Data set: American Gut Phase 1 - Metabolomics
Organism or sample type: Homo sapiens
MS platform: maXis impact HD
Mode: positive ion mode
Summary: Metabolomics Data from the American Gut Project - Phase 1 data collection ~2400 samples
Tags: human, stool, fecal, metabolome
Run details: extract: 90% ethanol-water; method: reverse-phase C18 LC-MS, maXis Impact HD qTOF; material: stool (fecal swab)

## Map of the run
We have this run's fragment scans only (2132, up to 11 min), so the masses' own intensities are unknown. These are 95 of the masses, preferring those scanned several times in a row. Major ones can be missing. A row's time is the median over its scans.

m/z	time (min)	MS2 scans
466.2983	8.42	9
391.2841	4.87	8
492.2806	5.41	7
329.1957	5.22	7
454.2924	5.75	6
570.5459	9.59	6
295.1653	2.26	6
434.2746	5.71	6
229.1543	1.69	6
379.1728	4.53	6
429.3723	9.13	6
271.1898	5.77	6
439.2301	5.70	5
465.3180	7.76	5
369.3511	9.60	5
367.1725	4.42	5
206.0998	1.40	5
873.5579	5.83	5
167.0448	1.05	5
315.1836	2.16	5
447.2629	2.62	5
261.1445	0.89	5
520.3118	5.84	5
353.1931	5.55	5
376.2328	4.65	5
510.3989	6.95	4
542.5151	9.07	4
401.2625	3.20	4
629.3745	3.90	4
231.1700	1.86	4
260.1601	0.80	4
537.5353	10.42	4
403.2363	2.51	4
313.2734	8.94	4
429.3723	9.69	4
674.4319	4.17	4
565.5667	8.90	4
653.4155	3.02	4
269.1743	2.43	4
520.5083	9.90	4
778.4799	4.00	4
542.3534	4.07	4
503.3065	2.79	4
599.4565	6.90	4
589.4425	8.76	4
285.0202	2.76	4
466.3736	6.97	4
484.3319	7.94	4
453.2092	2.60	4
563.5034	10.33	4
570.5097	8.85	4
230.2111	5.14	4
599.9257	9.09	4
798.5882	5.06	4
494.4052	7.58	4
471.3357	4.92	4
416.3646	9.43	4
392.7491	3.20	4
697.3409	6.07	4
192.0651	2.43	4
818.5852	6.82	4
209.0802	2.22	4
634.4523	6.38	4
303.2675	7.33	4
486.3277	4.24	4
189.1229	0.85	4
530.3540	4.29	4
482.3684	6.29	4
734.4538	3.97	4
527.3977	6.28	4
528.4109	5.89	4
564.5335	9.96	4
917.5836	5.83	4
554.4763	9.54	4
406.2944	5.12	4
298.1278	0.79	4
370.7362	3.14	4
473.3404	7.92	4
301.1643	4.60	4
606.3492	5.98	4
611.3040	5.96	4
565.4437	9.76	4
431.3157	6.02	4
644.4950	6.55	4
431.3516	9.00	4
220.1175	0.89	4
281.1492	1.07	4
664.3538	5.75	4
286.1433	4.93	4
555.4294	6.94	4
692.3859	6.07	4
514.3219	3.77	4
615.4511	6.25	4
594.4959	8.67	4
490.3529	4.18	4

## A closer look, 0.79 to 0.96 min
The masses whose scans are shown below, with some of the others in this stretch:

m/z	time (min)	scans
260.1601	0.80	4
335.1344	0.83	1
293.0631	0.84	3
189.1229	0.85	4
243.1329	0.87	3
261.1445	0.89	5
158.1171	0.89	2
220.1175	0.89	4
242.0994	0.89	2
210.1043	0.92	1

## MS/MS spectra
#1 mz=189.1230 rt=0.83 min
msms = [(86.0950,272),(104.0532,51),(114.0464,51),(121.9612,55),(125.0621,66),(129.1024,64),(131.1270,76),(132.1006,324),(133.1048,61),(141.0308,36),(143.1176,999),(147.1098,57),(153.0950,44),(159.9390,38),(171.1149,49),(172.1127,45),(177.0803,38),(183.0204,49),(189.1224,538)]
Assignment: Likely formula C8H16N2O3 ([M+H]+, ion C8H17N2O3+). (p = 0.93). Likely class: Carboxylic acids and derivatives. This scan alone may not settle the call.
Assigned peaks: m/z 189.1224 precursor; m/z 143.1176 C7H15N2O+ (CH2O2 lost); m/z 132.1006 C6H14NO2+ (C2H3NO lost); m/z 129.1024 C6H13N2O+ (C2H4O2 lost); m/z 86.0950 C5H12N+ (C3H5NO3 lost)
Possible structures for C8H16N2O3 [M+H]+ (probability): Gly-Ile, CCC(C)C(NC(=O)CN)C(=O)O, p=0.15; other, p=0.85

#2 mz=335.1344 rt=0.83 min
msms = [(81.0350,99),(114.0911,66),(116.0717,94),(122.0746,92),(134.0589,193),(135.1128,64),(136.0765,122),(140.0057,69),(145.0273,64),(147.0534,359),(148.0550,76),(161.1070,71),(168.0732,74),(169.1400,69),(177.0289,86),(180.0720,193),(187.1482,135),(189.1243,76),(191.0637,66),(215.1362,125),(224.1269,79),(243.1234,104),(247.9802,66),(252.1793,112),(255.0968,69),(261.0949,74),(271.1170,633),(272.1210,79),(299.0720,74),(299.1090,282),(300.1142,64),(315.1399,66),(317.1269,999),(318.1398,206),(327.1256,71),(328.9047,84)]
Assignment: Best ion formula, uncertain: C15H19N4O5+.

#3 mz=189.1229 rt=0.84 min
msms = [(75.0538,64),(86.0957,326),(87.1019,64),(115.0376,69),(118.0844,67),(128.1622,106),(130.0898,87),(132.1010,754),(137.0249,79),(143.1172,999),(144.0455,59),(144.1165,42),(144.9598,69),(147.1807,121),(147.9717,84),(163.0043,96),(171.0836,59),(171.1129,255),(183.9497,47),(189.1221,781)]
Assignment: [M+H]+ of C8H16N2O3; probably Gly-Leu, CC(C)CC(NC(=O)CN)C(=O)O or a near isomer. (p = 0.76). Likely class: Carboxylic acids and derivatives. This scan alone may not settle the call.
Assigned peaks: m/z 189.1221 precursor; m/z 171.1129 C8H15N2O2+ (H2O lost); m/z 143.1172 C7H15N2O+ (CH2O2 lost); m/z 132.1010 C6H14NO2+ (C2H3NO lost); m/z 115.0376 C5H7O3+ (C3H10N2 lost); m/z 86.0957 C5H12N+ (C3H5NO3 lost)

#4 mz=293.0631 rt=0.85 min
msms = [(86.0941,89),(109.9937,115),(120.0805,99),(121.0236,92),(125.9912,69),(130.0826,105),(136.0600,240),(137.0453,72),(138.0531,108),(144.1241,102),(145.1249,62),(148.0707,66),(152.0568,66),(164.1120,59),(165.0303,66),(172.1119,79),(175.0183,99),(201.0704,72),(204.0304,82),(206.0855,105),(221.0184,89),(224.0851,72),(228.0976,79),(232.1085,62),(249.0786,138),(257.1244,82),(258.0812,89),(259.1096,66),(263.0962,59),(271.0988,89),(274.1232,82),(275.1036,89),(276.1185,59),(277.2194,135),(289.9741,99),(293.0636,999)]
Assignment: Fragments with one fitting formula: 137.0453 C5H5N4O+.

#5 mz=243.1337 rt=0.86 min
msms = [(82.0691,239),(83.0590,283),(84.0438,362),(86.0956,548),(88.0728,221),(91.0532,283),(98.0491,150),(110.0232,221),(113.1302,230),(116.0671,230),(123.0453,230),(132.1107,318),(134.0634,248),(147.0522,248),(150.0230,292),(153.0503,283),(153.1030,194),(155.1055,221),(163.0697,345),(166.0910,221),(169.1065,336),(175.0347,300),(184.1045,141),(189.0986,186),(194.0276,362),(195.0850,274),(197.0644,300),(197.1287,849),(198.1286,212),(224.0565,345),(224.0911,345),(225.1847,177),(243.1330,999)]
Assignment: Best ion formula, uncertain: C11H19N2O4+.

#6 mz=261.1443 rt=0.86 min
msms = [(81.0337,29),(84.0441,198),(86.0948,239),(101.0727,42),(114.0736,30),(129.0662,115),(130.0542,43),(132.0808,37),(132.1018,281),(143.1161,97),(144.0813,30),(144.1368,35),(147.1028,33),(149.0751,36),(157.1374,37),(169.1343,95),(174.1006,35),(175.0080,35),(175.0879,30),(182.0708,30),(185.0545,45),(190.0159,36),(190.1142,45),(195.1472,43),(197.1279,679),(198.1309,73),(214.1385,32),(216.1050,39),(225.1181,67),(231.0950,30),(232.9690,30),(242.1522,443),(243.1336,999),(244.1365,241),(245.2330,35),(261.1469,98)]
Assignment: Likely formula C11H20N2O5 ([M+H]+, ion C11H21N2O5+). This scan alone may not settle the call. (p = 0.92).
Assigned peaks: m/z 243.1336 C11H19N2O4+ (H2O lost); m/z 197.1279 C10H17N2O2+ (CH2O2 + H2O lost); m/z 132.1018 C6H14NO2+ (C5H7NO3 lost); m/z 84.0441 C4H6NO+ (C7H15NO4 lost)

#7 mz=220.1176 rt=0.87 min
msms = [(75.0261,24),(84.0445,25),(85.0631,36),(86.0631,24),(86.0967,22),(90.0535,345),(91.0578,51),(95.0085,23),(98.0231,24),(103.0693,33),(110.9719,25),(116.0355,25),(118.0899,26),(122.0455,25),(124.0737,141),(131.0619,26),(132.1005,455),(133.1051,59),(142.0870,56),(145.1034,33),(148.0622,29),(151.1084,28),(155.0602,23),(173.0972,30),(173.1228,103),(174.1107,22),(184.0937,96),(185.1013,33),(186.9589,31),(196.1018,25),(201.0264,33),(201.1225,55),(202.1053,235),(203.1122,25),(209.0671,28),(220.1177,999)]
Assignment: Likely formula C9H17NO5 ([M+H]+, ion C9H18NO5+).

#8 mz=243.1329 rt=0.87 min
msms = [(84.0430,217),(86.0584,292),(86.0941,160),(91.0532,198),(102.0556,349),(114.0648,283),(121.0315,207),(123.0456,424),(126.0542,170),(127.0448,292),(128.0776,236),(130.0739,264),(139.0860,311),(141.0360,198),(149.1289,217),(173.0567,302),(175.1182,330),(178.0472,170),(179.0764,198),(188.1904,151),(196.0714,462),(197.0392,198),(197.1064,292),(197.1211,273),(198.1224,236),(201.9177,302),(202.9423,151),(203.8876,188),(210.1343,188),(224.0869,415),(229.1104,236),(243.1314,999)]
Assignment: The ion is C11H19N2O4+. This scan alone may not settle the call.

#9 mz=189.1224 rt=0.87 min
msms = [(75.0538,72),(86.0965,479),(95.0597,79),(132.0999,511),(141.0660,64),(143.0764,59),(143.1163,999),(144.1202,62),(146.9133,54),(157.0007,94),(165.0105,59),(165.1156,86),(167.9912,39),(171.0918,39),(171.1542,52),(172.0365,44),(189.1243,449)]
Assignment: [M+H]+ of C8H16N2O3; a weak lead is Gly-Leu, CC(C)CC(NC(=O)CN)C(=O)O or something close to it. (p = 0.67). Likely class: Carboxylic acids and derivatives. This scan alone may not settle the call.
Assigned peaks: m/z 189.1243 precursor; m/z 143.1163 C7H15N2O+ (CH2O2 lost); m/z 141.0660 C6H9N2O2+; m/z 95.0597 C5H7N2+; m/z 86.0965 C5H12N+ (C3H5NO3 lost)

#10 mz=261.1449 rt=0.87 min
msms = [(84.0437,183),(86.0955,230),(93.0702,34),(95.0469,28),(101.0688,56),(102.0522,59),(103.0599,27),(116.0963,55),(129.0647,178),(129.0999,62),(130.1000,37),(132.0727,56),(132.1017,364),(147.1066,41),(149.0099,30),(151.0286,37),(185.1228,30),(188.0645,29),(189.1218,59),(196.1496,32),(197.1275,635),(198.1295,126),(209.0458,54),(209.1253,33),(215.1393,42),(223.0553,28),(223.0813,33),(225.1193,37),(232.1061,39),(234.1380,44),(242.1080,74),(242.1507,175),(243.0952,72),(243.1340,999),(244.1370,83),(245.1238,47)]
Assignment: Likely formula C11H20N2O5 ([M+H]+, ion C11H21N2O5+). This scan alone may not settle the call. (p = 0.89).
Assigned peaks: m/z 197.1275 C10H17N2O2+ (CH2O2 + H2O lost); m/z 189.1218 C8H17N2O3+ (C3H4O2 lost); m/z 132.1017 C6H14NO2+ (C5H7NO3 lost); m/z 129.0647 C5H9N2O2+ (C6H12O3 lost); m/z 86.0955 C5H12N+ (C6H9NO5 lost); m/z 84.0437 C4H6NO+ (C7H15NO4 lost)

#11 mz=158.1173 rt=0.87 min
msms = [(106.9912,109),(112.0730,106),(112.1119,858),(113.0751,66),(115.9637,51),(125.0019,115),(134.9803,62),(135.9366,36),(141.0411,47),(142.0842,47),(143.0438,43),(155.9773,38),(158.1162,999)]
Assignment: Likely formula C8H15NO2 ([M+H]+, ion C8H16NO2+). (p = 0.89). Likely class: Carboxylic acids and derivatives. This scan alone may not settle the call.
Assigned peaks: m/z 158.1162 precursor; m/z 112.1119 C7H14N+ (CH2O2 lost)

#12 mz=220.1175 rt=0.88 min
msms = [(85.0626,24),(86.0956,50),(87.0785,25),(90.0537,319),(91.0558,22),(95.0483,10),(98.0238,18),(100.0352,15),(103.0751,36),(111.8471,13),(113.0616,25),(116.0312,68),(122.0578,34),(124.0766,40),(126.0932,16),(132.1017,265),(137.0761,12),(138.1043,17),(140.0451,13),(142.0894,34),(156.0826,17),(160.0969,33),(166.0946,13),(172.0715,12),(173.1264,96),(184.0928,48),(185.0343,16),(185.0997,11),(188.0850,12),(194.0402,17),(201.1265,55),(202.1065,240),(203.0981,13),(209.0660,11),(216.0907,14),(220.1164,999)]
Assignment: Likely formula C9H17NO5 ([M+H]+, ion C9H18NO5+). This scan alone may not settle the call. (p = 0.71).
Assigned peaks: m/z 220.1164 precursor; m/z 202.1065 C9H16NO4+ (H2O lost); m/z 160.0969 C7H14NO3+ (C2H4O2 lost); m/z 132.1017 C6H14NO2+ (C3H4O3 lost); m/z 103.0751 C5H11O2+ (C4H7NO3 lost); m/z 98.0238 C4H4NO2+; m/z 90.0537 C3H8NO2+ (C6H10O3 lost); m/z 86.0956 C5H12N+ (C4H6O5 lost)
Possible structures for C9H17NO5 [M+H]+ (probability): pantothenic acid, CC(C)(CO)C(O)C(=O)NCCC(=O)O, p=0.32; other, p=0.68

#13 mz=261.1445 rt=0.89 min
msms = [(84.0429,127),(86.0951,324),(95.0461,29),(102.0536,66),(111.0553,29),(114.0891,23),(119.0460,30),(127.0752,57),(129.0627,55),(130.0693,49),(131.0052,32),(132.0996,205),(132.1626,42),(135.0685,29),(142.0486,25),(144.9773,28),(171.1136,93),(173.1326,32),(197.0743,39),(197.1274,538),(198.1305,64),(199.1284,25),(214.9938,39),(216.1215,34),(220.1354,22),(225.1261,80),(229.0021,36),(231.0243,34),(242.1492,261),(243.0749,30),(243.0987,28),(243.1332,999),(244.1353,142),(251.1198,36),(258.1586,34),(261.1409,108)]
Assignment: Likely formula C11H20N2O5 ([M+H]+, ion C11H21N2O5+). This scan alone may not settle the call. (p = 0.92).
Assigned peaks: m/z 261.1409 precursor; m/z 243.1332 C11H19N2O4+ (H2O lost); m/z 197.1274 C10H17N2O2+ (CH2O2 + H2O lost); m/z 127.0752 C7H11O2+ (C4H10N2O3 lost); m/z 102.0536 C4H8NO2+ (C7H13NO3 lost); m/z 86.0951 C5H12N+ (C6H9NO5 lost)

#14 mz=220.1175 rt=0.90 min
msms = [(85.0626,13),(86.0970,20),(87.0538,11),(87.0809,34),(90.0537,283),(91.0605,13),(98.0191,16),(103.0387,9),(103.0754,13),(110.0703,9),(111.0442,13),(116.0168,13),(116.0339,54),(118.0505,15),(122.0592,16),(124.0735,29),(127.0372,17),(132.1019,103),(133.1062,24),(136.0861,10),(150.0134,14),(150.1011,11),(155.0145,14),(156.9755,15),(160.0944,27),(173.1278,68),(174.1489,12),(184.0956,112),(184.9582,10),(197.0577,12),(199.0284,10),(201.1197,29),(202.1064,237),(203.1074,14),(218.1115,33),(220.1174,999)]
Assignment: Likely formula C9H17NO5 ([M+H]+, ion C9H18NO5+). This scan alone may not settle the call. (p = 0.71).
Assigned peaks: m/z 220.1174 precursor; m/z 202.1064 C9H16NO4+ (H2O lost); m/z 184.0956 C9H14NO3+ (2 H2O lost); m/z 132.1019 C6H14NO2+ (C3H4O3 lost); m/z 122.0592 C7H8NO+; m/z 116.0339 C4H6NO3+ (C5H12O2 lost); m/z 111.0442 C6H7O2+; m/z 103.0754 C5H11O2+ (C4H7NO3 lost); m/z 90.0537 C3H8NO2+ (C6H10O3 lost); m/z 87.0809 C5H11O+ (C4H7NO4 lost)
Possible structures for C9H17NO5 [M+H]+ (probability): pantothenic acid, CC(C)(CO)C(O)C(=O)NCCC(=O)O, p=0.32; other, p=0.68

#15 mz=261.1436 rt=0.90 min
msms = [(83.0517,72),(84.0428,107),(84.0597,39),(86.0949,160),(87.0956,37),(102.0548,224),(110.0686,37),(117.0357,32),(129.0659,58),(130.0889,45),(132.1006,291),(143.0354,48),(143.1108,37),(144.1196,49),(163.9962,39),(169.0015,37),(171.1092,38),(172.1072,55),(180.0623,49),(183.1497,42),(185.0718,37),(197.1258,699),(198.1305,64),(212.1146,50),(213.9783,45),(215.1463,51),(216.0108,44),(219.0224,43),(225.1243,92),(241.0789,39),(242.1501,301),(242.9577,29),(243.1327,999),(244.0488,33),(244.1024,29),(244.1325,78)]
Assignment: Likely formula C11H20N2O5 ([M+H]+, ion C11H21N2O5+). This scan alone may not settle the call. (p = 0.92).
Assigned peaks: m/z 243.1327 C11H19N2O4+ (H2O lost); m/z 132.1006 C6H14NO2+ (C5H7NO3 lost); m/z 129.0659 C5H9N2O2+ (C6H12O3 lost); m/z 102.0548 C4H8NO2+ (C7H13NO3 lost)

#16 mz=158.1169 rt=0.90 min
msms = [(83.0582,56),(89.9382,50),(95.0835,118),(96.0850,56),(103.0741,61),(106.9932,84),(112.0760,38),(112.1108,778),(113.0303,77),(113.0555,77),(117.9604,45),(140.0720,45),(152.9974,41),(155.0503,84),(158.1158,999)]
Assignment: Best ion formula, uncertain: C8H16NO2+. (p = 0.83). Likely class: Carboxylic acids and derivatives.
Assigned peaks: m/z 158.1158 precursor; m/z 112.1108 C7H14N+ (CH2O2 lost); m/z 112.0760 C6H10NO+ (C2H6O lost); m/z 103.0741 C5H11O2+ (C3H5N lost)
Possible structures for C8H15NO2 [M+H]+ (probability): NC(C(=O)O)C1CCCCC1, p=0.11; 1-Amino-2-methylcyclohexanecarboxylic acid, CC1CCCCC1(N)C(=O)O, p=0.06; other, p=0.83

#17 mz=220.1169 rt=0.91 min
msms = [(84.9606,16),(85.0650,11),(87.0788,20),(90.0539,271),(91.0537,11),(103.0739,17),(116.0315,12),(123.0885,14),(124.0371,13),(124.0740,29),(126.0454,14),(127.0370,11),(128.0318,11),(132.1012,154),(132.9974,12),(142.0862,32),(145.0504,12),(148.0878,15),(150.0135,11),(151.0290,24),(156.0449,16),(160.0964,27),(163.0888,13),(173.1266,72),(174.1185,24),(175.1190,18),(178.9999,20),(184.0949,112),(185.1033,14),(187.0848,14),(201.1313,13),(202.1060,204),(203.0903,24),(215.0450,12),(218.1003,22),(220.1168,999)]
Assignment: [M+H]+ of C9H17NO5; best candidate, uncertain: pantothenic acid, CC(C)(CO)C(O)C(=O)NCCC(=O)O. This scan alone may not settle the call. (p = 0.53).
Assigned peaks: m/z 220.1168 precursor; m/z 203.0903 C9H15O5+ (NH3 lost); m/z 202.1060 C9H16NO4+ (H2O lost); m/z 184.0949 C9H14NO3+ (2 H2O lost); m/z 160.0964 C7H14NO3+ (C2H4O2 lost); m/z 142.0862 C7H12NO2+ (C2H6O3 lost); m/z 132.1012 C6H14NO2+ (C3H4O3 lost); m/z 103.0739 C5H11O2+ (C4H7NO3 lost); m/z 91.0537 C7H7+; m/z 90.0539 C3H8NO2+ (C6H10O3 lost); m/z 85.0650 C5H9O+ (C4H9NO4 lost)
Possible structures for C9H17NO5 [M+H]+ (probability): pantothenic acid, CC(C)(CO)C(O)C(=O)NCCC(=O)O, p=0.53; other, p=0.47

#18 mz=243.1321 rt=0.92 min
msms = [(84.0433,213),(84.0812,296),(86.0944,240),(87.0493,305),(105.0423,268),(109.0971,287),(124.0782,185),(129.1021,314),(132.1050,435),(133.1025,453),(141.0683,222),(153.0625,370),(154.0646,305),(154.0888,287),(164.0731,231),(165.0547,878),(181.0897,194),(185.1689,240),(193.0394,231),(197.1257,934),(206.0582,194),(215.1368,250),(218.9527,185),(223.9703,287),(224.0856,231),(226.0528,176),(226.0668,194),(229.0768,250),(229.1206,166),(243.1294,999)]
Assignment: Neutral losses: CO to 215.1368, CH2O2 to 197.1257. Fragments with one fitting formula: 129.1021 C6H13N2O+, 84.0433 C4H6NO+.

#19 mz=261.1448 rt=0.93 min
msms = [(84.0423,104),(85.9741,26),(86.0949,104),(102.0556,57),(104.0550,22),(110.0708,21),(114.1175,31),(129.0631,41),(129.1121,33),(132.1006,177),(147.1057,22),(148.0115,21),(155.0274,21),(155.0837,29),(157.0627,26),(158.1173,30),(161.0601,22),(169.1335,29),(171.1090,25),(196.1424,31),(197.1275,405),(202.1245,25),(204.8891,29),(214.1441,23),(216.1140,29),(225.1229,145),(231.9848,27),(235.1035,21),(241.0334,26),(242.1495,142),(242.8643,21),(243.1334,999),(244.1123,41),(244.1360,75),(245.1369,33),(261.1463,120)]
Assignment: Likely formula C11H20N2O5 ([M+H]+, ion C11H21N2O5+). This scan alone may not settle the call. (p = 0.85).
Assigned peaks: m/z 261.1463 precursor; m/z 243.1334 C11H19N2O4+ (H2O lost); m/z 225.1229 C11H17N2O3+ (2 H2O lost); m/z 197.1275 C10H17N2O2+ (CH2O2 + H2O lost); m/z 132.1006 C6H14NO2+ (C5H7NO3 lost)
Possible structures for C11H20N2O5 [M+H]+ (probability): gamma-Glutamylleucine, CC(C)CC(NC(=O)CCC(N)C(=O)O)C(=O)O, p=0.20; other, p=0.80

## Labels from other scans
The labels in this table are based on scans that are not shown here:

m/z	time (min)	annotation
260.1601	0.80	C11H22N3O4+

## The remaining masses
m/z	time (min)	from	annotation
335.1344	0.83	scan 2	tentatively C15H19N4O5+
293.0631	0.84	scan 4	unknown
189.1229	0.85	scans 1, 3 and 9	likely Gly-Leu or an isomer, C8H16N2O3 [M+H]+
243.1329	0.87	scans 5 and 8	tentatively C11H19N2O4+
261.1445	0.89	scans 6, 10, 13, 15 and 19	probably C11H20N2O5 [M+H]+
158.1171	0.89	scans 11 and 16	probably C8H15NO2 [M+H]+
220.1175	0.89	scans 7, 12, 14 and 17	tentatively pantothenic acid, C9H17NO5 [M+H]+
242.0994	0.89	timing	probably [M+Na]+ of the molecule that gives 220.1175 (tentatively pantothenic acid)
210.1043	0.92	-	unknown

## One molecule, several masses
- At 0.89 min, 2 masses probably come from one molecule, tentatively pantothenic acid (C9H17NO5): 220.1175 [M+H]+ and 242.0994 [M+Na]+.